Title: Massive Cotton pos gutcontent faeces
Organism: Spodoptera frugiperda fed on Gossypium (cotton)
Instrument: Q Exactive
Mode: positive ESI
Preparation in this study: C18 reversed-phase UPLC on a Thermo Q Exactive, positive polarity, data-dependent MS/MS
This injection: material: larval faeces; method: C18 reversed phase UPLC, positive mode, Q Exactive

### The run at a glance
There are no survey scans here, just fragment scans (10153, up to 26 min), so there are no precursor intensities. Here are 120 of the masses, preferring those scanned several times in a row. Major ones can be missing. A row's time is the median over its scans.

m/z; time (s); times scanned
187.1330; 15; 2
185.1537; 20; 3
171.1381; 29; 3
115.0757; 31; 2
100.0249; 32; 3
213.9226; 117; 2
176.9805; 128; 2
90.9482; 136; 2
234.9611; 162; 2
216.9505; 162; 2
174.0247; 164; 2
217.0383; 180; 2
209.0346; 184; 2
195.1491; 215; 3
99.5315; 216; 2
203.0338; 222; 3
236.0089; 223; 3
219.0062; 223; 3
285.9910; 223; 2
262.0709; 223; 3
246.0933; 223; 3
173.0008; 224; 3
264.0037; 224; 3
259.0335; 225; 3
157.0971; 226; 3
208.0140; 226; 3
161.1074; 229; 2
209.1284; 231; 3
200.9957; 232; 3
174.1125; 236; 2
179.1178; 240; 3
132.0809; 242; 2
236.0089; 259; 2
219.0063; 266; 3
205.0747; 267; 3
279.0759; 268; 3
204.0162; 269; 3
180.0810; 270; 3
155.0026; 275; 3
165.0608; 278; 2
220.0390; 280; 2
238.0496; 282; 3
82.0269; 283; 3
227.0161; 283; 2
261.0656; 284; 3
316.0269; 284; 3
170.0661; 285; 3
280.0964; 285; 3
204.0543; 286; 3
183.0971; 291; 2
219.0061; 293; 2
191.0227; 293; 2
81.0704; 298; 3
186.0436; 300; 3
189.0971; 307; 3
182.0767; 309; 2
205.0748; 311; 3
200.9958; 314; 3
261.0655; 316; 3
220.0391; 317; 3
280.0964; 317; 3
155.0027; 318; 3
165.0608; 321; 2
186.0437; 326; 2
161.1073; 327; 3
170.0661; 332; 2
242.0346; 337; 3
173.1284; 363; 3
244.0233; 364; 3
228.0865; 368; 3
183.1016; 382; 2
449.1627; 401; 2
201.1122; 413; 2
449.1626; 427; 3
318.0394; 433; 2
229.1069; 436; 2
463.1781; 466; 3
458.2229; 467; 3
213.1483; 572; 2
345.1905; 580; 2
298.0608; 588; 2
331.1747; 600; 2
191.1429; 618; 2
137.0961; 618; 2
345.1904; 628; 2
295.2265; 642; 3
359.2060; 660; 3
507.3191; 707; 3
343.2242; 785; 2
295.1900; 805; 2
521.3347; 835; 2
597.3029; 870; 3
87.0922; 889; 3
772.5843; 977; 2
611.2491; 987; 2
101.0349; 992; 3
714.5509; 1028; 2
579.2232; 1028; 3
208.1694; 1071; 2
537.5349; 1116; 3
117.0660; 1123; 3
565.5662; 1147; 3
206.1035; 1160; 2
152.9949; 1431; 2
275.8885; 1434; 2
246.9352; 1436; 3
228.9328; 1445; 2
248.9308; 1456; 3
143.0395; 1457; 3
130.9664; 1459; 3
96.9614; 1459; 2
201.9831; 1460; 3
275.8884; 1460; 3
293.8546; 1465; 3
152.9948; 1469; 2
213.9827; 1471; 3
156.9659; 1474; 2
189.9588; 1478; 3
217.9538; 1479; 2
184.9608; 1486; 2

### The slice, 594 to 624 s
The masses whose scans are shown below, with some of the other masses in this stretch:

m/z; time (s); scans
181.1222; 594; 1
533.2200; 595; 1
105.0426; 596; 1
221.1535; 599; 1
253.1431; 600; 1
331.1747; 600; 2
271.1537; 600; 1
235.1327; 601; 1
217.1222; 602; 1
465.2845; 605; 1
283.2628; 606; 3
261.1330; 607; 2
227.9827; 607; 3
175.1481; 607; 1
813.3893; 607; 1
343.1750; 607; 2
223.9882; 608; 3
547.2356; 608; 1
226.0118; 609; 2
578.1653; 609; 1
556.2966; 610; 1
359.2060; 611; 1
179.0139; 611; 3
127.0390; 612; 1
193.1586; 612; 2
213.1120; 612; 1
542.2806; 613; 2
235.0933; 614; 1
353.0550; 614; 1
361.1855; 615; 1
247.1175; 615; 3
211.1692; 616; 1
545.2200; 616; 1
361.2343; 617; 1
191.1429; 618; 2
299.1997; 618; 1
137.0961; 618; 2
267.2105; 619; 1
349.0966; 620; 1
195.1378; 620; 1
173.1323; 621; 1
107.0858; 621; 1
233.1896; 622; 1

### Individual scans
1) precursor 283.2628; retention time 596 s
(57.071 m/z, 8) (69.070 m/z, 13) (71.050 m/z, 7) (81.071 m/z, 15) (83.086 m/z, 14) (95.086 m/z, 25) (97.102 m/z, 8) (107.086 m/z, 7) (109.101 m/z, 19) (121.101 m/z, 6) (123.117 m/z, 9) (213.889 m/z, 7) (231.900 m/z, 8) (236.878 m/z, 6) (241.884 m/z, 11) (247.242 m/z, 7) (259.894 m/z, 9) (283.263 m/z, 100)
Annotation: C18H35O2+; most likely C18H34O2 as [M+H]+. No structure assigned. (p = 0.71).
Assigned peaks: 283.263 = precursor; 247.242 = C18H31+; 123.117 = C9H15+; 121.101 = C9H13+; 109.101 = C8H13+; 107.086 = C8H11+; 97.102 = C7H13+; 95.086 = C7H11+; 83.086 = C6H11+; 81.071 = C6H9+; 71.050 = C4H7O+; 69.070 = C5H9+; 57.071 = C4H9+

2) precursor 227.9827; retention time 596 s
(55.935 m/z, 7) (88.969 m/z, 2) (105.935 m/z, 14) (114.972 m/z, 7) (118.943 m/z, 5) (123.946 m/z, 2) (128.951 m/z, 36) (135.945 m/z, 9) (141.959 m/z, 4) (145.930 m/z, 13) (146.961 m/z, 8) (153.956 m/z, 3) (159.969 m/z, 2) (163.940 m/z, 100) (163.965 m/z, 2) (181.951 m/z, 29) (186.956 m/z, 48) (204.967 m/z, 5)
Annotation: Reads as inorganic or metal-containing ion. (p = 0.80)

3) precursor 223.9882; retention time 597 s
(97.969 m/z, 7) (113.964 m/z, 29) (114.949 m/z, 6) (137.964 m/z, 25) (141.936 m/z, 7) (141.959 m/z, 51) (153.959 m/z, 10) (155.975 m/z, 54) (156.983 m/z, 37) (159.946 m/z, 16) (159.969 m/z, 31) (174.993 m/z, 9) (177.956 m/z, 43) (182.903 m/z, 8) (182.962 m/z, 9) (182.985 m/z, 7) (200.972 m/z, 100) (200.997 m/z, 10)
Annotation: Reads as inorganic or metal-containing ion. (p = 0.80)

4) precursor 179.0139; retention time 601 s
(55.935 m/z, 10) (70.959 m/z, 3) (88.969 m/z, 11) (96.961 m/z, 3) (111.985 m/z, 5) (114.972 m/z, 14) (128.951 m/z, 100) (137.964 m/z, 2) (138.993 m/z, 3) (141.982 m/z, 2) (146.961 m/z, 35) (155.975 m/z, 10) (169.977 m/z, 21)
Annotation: Reads as inorganic or metal-containing ion. (p = 0.80)

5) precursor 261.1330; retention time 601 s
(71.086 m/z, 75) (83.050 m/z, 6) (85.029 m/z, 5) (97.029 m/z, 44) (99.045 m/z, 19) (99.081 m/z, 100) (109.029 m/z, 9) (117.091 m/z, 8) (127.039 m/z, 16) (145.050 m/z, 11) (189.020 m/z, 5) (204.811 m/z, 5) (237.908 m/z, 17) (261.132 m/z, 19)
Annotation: Ion formula C12H21O6+; adduct and structure open. (p = 1.00).
Assigned peaks: 261.132 = precursor; 145.050 = C6H9O4+; 127.039 = C6H7O3+; 117.091 = C6H13O2+; 109.029 = C6H5O2+; 99.081 = C6H11O+; 99.045 = C5H7O2+; 97.029 = C5H5O2+; 85.029 = C4H5O2+; 83.050 = C5H7O+; 71.086 = C5H11+

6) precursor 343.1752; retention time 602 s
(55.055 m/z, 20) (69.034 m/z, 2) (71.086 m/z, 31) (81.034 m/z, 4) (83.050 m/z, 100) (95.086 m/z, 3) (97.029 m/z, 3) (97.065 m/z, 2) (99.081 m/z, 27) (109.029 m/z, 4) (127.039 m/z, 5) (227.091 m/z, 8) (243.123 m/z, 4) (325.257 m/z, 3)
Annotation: Best ion formula, uncertain: C17H27O7+. (p = 0.86).
Assigned peaks: 243.123 = C12H19O5+; 227.091 = C11H15O5+; 127.039 = C6H7O3+; 99.081 = C6H11O+; 83.050 = C5H7O+; 81.034 = C5H5O+; 71.086 = C5H11+; 55.055 = C4H7+

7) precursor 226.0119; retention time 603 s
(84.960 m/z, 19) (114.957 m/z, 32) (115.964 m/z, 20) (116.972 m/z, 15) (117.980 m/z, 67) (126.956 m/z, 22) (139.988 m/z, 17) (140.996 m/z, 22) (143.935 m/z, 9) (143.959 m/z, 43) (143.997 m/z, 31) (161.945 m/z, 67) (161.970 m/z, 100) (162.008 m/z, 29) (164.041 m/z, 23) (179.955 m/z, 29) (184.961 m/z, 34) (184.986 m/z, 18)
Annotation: Reads as inorganic or metal-containing ion. (p = 0.80)

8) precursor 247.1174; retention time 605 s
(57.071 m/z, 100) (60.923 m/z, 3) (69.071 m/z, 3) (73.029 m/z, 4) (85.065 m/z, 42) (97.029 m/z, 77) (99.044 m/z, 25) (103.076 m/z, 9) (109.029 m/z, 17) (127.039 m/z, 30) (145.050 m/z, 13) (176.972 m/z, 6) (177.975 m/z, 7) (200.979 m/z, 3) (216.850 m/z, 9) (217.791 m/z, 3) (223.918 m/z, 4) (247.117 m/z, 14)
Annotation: Ion formula C11H19O6+; adduct and structure open. (p = 1.00).
Assigned peaks: 247.117 = precursor; 145.050 = C6H9O4+; 127.039 = C6H7O3+; 109.029 = C6H5O2+; 103.076 = C5H11O2+; 99.044 = C5H7O2+; 97.029 = C5H5O2+; 85.065 = C5H9O+; 57.071 = C4H9+

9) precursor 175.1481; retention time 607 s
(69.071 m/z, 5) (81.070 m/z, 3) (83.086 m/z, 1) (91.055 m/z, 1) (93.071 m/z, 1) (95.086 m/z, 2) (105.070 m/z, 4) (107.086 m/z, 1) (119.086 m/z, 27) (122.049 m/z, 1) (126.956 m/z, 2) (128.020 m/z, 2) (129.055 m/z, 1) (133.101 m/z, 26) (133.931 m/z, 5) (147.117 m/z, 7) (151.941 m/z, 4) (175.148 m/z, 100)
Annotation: Ion formula C13H19+; adduct and structure open. (p = 1.00).
Assigned peaks: 175.148 = precursor; 147.117 = C11H15+; 133.101 = C10H13+; 119.086 = C9H11+; 105.070 = C8H9+; 95.086 = C7H11+; 93.071 = C7H9+; 91.055 = C7H7+; 83.086 = C6H11+; 81.070 = C6H9+; 69.071 = C5H9+

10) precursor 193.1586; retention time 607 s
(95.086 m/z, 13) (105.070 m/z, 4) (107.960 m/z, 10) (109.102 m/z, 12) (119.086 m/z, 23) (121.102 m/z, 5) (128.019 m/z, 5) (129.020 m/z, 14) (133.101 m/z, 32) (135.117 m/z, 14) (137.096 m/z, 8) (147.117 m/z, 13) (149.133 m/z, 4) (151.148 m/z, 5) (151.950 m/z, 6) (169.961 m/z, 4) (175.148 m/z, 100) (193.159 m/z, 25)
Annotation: Ion formula C13H21O+; adduct and structure open. (p = 1.00). Likely class: Prenol lipids.
Assigned peaks: 193.159 = precursor; 175.148 = C13H19+; 151.148 = C11H19+; 149.133 = C11H17+; 147.117 = C11H15+; 137.096 = C9H13O+; 135.117 = C10H15+; 133.101 = C10H13+; 121.102 = C9H13+; 119.086 = C9H11+; 109.102 = C8H13+; 95.086 = C7H11+

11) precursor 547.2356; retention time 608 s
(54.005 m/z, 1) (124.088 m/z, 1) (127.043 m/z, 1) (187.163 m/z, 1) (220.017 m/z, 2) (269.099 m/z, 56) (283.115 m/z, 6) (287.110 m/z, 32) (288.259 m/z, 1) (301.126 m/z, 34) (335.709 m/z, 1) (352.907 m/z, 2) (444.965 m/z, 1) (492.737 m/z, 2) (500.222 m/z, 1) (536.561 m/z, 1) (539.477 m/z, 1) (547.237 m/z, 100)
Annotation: C23H40NaO13+; most likely C23H40O13 as [M+Na]+. No structure assigned. Another ion of the same compound would help confirm this. (p = 0.93).
Assigned peaks: 547.237 = precursor; 301.126 = C12H22NaO7+; 287.110 = C11H20NaO7+; 283.115 = C12H20NaO6+; 269.099 = C11H18NaO6+

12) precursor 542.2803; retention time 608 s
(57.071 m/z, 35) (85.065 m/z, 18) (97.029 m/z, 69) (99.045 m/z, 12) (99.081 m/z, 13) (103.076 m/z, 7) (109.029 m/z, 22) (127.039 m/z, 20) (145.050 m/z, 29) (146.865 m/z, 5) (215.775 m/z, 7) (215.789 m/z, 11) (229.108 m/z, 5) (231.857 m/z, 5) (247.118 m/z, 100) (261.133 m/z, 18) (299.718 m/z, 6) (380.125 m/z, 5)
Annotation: C23H44NO13+; most likely C23H40O13 as [M+NH4]+. No structure assigned. (p = 1.00). Likely class: Saccharolipids.
Structure candidates for C23H40O13 [M+NH4]+, most likely first: 0.16 CCC(C)CC(=O)OC1C(CO)OC(OC2(CO)OC(CO)C(O)C2O)C(OC(=O)C(C)CC)C1O; 0.07 CCC(C)CC(=O)OC1C(OC2(CO)OC(CO)C(O)C2O)OC(CO)C(OC(=O)C(C)CC)C1O; 0.05 CCCCCC(=O)OCC1OC(OC2OC(COC(=O)CCCC)C(O)C(O)C2O)C(O)C(O)C1O; 0.72 other
Assigned peaks: 261.133 = C12H21O6+; 247.118 = C11H19O6+; 229.108 = C11H17O5+; 145.050 = C6H9O4+; 127.039 = C6H7O3+; 109.029 = C6H5O2+; 103.076 = C5H11O2+; 99.081 = C6H11O+; 99.045 = C5H7O2+; 97.029 = C5H5O2+; 85.065 = C5H9O+; 57.071 = C4H9+

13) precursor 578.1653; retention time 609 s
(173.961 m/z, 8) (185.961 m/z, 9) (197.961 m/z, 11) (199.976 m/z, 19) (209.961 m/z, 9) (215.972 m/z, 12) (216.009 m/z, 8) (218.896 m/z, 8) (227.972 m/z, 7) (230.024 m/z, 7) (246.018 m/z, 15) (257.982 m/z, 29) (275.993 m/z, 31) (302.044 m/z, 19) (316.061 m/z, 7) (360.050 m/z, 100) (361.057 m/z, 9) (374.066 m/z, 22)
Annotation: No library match. Tentative formulas, best first: C22H32N3O13S+, score 0.43.

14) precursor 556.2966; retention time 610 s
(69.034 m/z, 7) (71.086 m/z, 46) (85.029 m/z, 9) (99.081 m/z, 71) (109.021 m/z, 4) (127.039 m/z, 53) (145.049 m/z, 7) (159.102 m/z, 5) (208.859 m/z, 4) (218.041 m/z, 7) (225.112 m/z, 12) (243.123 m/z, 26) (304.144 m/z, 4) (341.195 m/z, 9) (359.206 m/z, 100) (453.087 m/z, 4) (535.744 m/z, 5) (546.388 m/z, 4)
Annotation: C24H46NO13+; most likely C24H42O13 as [M+NH4]+. No structure assigned. (p = 0.95).
Structure candidates for C24H42O13 [M+NH4]+, most likely first: 0.08 CCC(C)CC(=O)OC1C(CO)OC(OC2(CO)OC(CO)C(O)C2O)C(OC(=O)CC(C)CC)C1O; 0.04 CCCCCC(=O)OC1C(O)OC(COC2OC(CO)C(OC(=O)CCCCC)C(O)C2O)C(O)C1O; 0.04 CCCCCC(=O)OCC1OC(OC2OC(COC(=O)CCCCC)C(O)C(O)C2O)C(O)C(O)C1O; 0.03 CCCCCC(=O)OC1C(O)C(O)OC(COC2OC(CO)C(O)C(OC(=O)CCCCC)C2O)C1O; 0.81 other
Assigned peaks: 359.206 = C18H31O7+; 243.123 = C12H19O5+; 225.112 = C12H17O4+; 159.102 = C8H15O3+; 145.049 = C6H9O4+; 127.039 = C6H7O3+; 99.081 = C6H11O+; 85.029 = C4H5O2+; 71.086 = C5H11+; 69.034 = C4H5O+

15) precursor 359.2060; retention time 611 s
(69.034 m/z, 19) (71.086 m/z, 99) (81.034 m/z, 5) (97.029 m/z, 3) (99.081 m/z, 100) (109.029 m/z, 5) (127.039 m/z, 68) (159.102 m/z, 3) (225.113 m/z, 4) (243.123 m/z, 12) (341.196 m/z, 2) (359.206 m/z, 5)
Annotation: Ion formula C18H31O7+; adduct and structure open. A better scan would help confirm this. (p = 0.94).
Assigned peaks: 359.206 = precursor; 243.123 = C12H19O5+; 225.113 = C12H17O4+; 127.039 = C6H7O3+; 109.029 = C6H5O2+; 99.081 = C6H11O+; 81.034 = C5H5O+; 71.086 = C5H11+; 69.034 = C4H5O+

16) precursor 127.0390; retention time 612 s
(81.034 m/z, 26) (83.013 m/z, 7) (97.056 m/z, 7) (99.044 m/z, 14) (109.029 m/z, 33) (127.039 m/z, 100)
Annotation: Ion formula C6H7O3+; adduct and structure open. (p = 1.00).
Assigned peaks: 127.039 = precursor; 109.029 = C6H5O2+; 99.044 = C5H7O2+; 83.013 = C4H3O2+; 81.034 = C5H5O+

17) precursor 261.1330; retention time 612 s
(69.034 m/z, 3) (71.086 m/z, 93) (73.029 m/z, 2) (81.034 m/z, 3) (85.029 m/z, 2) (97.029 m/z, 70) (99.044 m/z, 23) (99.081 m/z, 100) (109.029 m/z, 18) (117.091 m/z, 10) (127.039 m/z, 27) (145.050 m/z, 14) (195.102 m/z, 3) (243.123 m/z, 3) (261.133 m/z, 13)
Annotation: Ion formula C12H21O6+; adduct and structure open. (p = 1.00).
Assigned peaks: 261.133 = precursor; 145.050 = C6H9O4+; 127.039 = C6H7O3+; 117.091 = C6H13O2+; 109.029 = C6H5O2+; 99.081 = C6H11O+; 99.044 = C5H7O2+; 97.029 = C5H5O2+; 71.086 = C5H11+

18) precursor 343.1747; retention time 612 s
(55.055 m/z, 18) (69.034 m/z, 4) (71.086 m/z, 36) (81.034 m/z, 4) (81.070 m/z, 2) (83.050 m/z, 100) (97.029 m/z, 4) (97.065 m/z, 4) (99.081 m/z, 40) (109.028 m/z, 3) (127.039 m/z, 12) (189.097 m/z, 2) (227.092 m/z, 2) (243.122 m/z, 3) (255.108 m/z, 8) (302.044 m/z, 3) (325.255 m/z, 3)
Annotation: Best ion formula, uncertain: C17H27O7+. (p = 0.86).
Assigned peaks: 127.039 = C6H7O3+; 99.081 = C6H11O+; 83.050 = C5H7O+; 71.086 = C5H11+; 55.055 = C4H7+

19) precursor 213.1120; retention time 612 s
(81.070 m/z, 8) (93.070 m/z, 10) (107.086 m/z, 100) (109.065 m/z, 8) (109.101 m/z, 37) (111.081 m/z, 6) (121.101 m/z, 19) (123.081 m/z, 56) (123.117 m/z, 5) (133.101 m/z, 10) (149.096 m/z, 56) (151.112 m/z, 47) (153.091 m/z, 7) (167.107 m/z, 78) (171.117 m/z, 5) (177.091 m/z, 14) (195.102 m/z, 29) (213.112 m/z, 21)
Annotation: C11H17O4+; most likely C11H16O4 as [M+H]+. No structure assigned. (p = 0.91).
Assigned peaks: 213.112 = precursor; 195.102 = C11H15O3+; 177.091 = C11H13O2+; 167.107 = C10H15O2+; 153.091 = C9H13O2+; 151.112 = C10H15O+; 149.096 = C10H13O+; 133.101 = C10H13+; 123.117 = C9H15+; 123.081 = C8H11O+; 121.101 = C9H13+; 111.081 = C7H11O+; 109.101 = C8H13+; 109.065 = C7H9O+; 107.086 = C8H11+; 93.070 = C7H9+; 81.070 = C6H9+

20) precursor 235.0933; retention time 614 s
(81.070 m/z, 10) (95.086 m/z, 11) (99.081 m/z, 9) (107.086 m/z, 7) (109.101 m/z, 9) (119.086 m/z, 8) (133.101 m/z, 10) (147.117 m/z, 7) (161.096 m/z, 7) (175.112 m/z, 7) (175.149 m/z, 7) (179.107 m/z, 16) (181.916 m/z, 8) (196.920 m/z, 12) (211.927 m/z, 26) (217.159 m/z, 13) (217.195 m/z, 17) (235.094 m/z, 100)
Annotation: Appears at about the same time as scan 19, and together they fit one molecule, C11H16O4, as [M+H]+ there and [M+Na]+ here. So this ion is probably C11H16NaO4+.
Assigned peaks: 235.094 = precursor; 161.096 = C11H13O+; 133.101 = C10H13+; 119.086 = C9H11+; 109.101 = C8H13+; 107.086 = C8H11+; 99.081 = C6H11O+; 95.086 = C7H11+; 81.070 = C6H9+

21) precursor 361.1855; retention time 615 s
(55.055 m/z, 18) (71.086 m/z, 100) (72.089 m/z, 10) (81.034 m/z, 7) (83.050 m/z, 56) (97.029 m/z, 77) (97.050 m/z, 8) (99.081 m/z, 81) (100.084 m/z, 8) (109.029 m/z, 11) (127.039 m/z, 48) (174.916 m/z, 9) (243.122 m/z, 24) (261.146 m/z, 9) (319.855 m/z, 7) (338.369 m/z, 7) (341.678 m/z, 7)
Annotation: Best ion formula, uncertain: C17H29O8+. (p = 0.79).
Assigned peaks: 127.039 = C6H7O3+; 109.029 = C6H5O2+; 99.081 = C6H11O+; 97.029 = C5H5O2+; 83.050 = C5H7O+; 81.034 = C5H5O+; 71.086 = C5H11+; 55.055 = C4H7+

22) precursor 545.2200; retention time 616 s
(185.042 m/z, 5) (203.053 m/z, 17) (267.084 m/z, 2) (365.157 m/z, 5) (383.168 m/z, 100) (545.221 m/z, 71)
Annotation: Best ion formula, uncertain: C23H38NaO13+. (p = 0.87).
Assigned peaks: 545.221 = precursor; 383.168 = C17H28NaO8+; 365.157 = C17H26NaO7+; 203.053 = C6H12NaO6+; 185.042 = C6H10NaO5+

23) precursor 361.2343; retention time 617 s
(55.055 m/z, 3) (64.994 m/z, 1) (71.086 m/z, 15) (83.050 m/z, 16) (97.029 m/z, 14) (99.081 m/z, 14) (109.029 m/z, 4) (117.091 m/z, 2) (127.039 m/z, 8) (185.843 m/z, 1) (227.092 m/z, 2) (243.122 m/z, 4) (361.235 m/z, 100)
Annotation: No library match. Tentative formulas, best first: C20H34NaO4+, score 0.37; C17H33N2O6+, score 0.18. By mass alone: 127.039 C6H7O3+, 109.029 C6H5O2+, 99.081 C6H11O+, 97.029 C5H5O2+, 83.050 C5H7O+, 71.086 C5H11+, 55.055 C4H7+.

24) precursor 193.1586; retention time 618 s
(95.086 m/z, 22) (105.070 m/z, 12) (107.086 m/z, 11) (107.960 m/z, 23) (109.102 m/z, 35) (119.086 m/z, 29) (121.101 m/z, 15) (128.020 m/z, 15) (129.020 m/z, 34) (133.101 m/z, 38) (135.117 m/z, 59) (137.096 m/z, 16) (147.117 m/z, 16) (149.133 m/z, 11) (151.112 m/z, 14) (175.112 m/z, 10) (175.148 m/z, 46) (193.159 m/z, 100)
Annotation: Ion formula C13H21O+; adduct and structure open. (p = 1.00).
Assigned peaks: 193.159 = precursor; 175.148 = C13H19+; 151.112 = C10H15O+; 149.133 = C11H17+; 147.117 = C11H15+; 137.096 = C9H13O+; 135.117 = C10H15+; 133.101 = C10H13+; 121.101 = C9H13+; 119.086 = C9H11+; 109.102 = C8H13+; 107.086 = C8H11+; 105.070 = C8H9+; 95.086 = C7H11+

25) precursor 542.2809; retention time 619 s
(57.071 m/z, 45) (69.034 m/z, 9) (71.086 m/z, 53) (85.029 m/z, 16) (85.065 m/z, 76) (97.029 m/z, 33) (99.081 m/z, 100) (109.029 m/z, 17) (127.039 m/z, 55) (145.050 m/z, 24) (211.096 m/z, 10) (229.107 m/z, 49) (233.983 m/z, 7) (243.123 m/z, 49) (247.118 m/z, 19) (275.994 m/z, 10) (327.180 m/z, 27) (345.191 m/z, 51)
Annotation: C23H44NO13+; most likely C23H40O13 as [M+NH4]+. No structure assigned. (p = 0.97). Likely class: Saccharolipids.
Assigned peaks: 345.191 = C17H29O7+; 247.118 = C11H19O6+; 243.123 = C12H19O5+; 229.107 = C11H17O5+; 211.096 = C11H15O4+; 145.050 = C6H9O4+; 127.039 = C6H7O3+; 109.029 = C6H5O2+; 99.081 = C6H11O+; 97.029 = C5H5O2+; 85.065 = C5H9O+; 85.029 = C4H5O2+; 71.086 = C5H11+; 69.034 = C4H5O+; 57.071 = C4H9+

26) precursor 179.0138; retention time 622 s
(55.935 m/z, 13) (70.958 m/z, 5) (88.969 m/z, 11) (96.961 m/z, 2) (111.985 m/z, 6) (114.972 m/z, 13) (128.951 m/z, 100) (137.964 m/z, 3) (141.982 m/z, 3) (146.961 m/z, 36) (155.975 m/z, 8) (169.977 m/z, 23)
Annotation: Reads as inorganic or metal-containing ion. (p = 0.80)

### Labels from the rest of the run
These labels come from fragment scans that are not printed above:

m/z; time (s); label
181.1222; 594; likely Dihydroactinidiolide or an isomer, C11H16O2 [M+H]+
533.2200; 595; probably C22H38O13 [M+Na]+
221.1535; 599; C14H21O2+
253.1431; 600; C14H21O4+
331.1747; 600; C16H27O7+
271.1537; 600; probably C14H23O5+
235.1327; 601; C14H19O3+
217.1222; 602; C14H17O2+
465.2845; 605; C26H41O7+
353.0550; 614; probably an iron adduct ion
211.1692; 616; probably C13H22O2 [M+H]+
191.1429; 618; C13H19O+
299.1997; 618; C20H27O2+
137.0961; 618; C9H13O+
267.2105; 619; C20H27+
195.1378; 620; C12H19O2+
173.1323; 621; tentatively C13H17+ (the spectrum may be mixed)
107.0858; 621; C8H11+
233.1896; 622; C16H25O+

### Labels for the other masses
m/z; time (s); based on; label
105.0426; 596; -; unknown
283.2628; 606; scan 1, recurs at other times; probably C18H34O2 [M+H]+ (perhaps background, or a peak's tail)
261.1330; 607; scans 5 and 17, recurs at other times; C12H21O6+ (perhaps background, or a peak's tail)
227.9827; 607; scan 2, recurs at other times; probably an inorganic or metal-containing ion (perhaps background, or a peak's tail)
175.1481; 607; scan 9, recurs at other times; C13H19+ (perhaps background, or a peak's tail)
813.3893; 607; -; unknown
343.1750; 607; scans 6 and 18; tentatively C17H27O7+
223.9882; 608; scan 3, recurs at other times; probably an inorganic or metal-containing ion (perhaps background, or a peak's tail)
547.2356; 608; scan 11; probably C23H40O13 [M+Na]+
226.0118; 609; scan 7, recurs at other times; probably an inorganic or metal-containing ion (perhaps background, or a peak's tail)
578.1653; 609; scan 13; unknown
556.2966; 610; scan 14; probably C24H42O13 [M+NH4]+
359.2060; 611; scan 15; probably C18H31O7+
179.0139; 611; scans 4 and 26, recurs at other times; probably an inorganic or metal-containing ion (perhaps background, or a peak's tail)
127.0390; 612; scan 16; C6H7O3+
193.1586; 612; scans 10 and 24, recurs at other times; C13H21O+ (perhaps background, or a peak's tail)
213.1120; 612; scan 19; probably C11H16O4 [M+H]+
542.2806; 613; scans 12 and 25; probably C23H40O13 [M+NH4]+
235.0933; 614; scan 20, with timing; probably [M+Na]+ of the molecule that gives 213.1120 (C11H16O4)
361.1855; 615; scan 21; tentatively C17H29O8+
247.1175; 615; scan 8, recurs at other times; C11H19O6+ (perhaps background, or a peak's tail)
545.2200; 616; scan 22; tentatively C23H38NaO13+
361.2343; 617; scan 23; unknown
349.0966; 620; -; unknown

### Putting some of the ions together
- At 612 s, 2 masses probably come from one molecule, C11H16O4: 213.1120 [M+H]+ and 235.0933 [M+Na]+.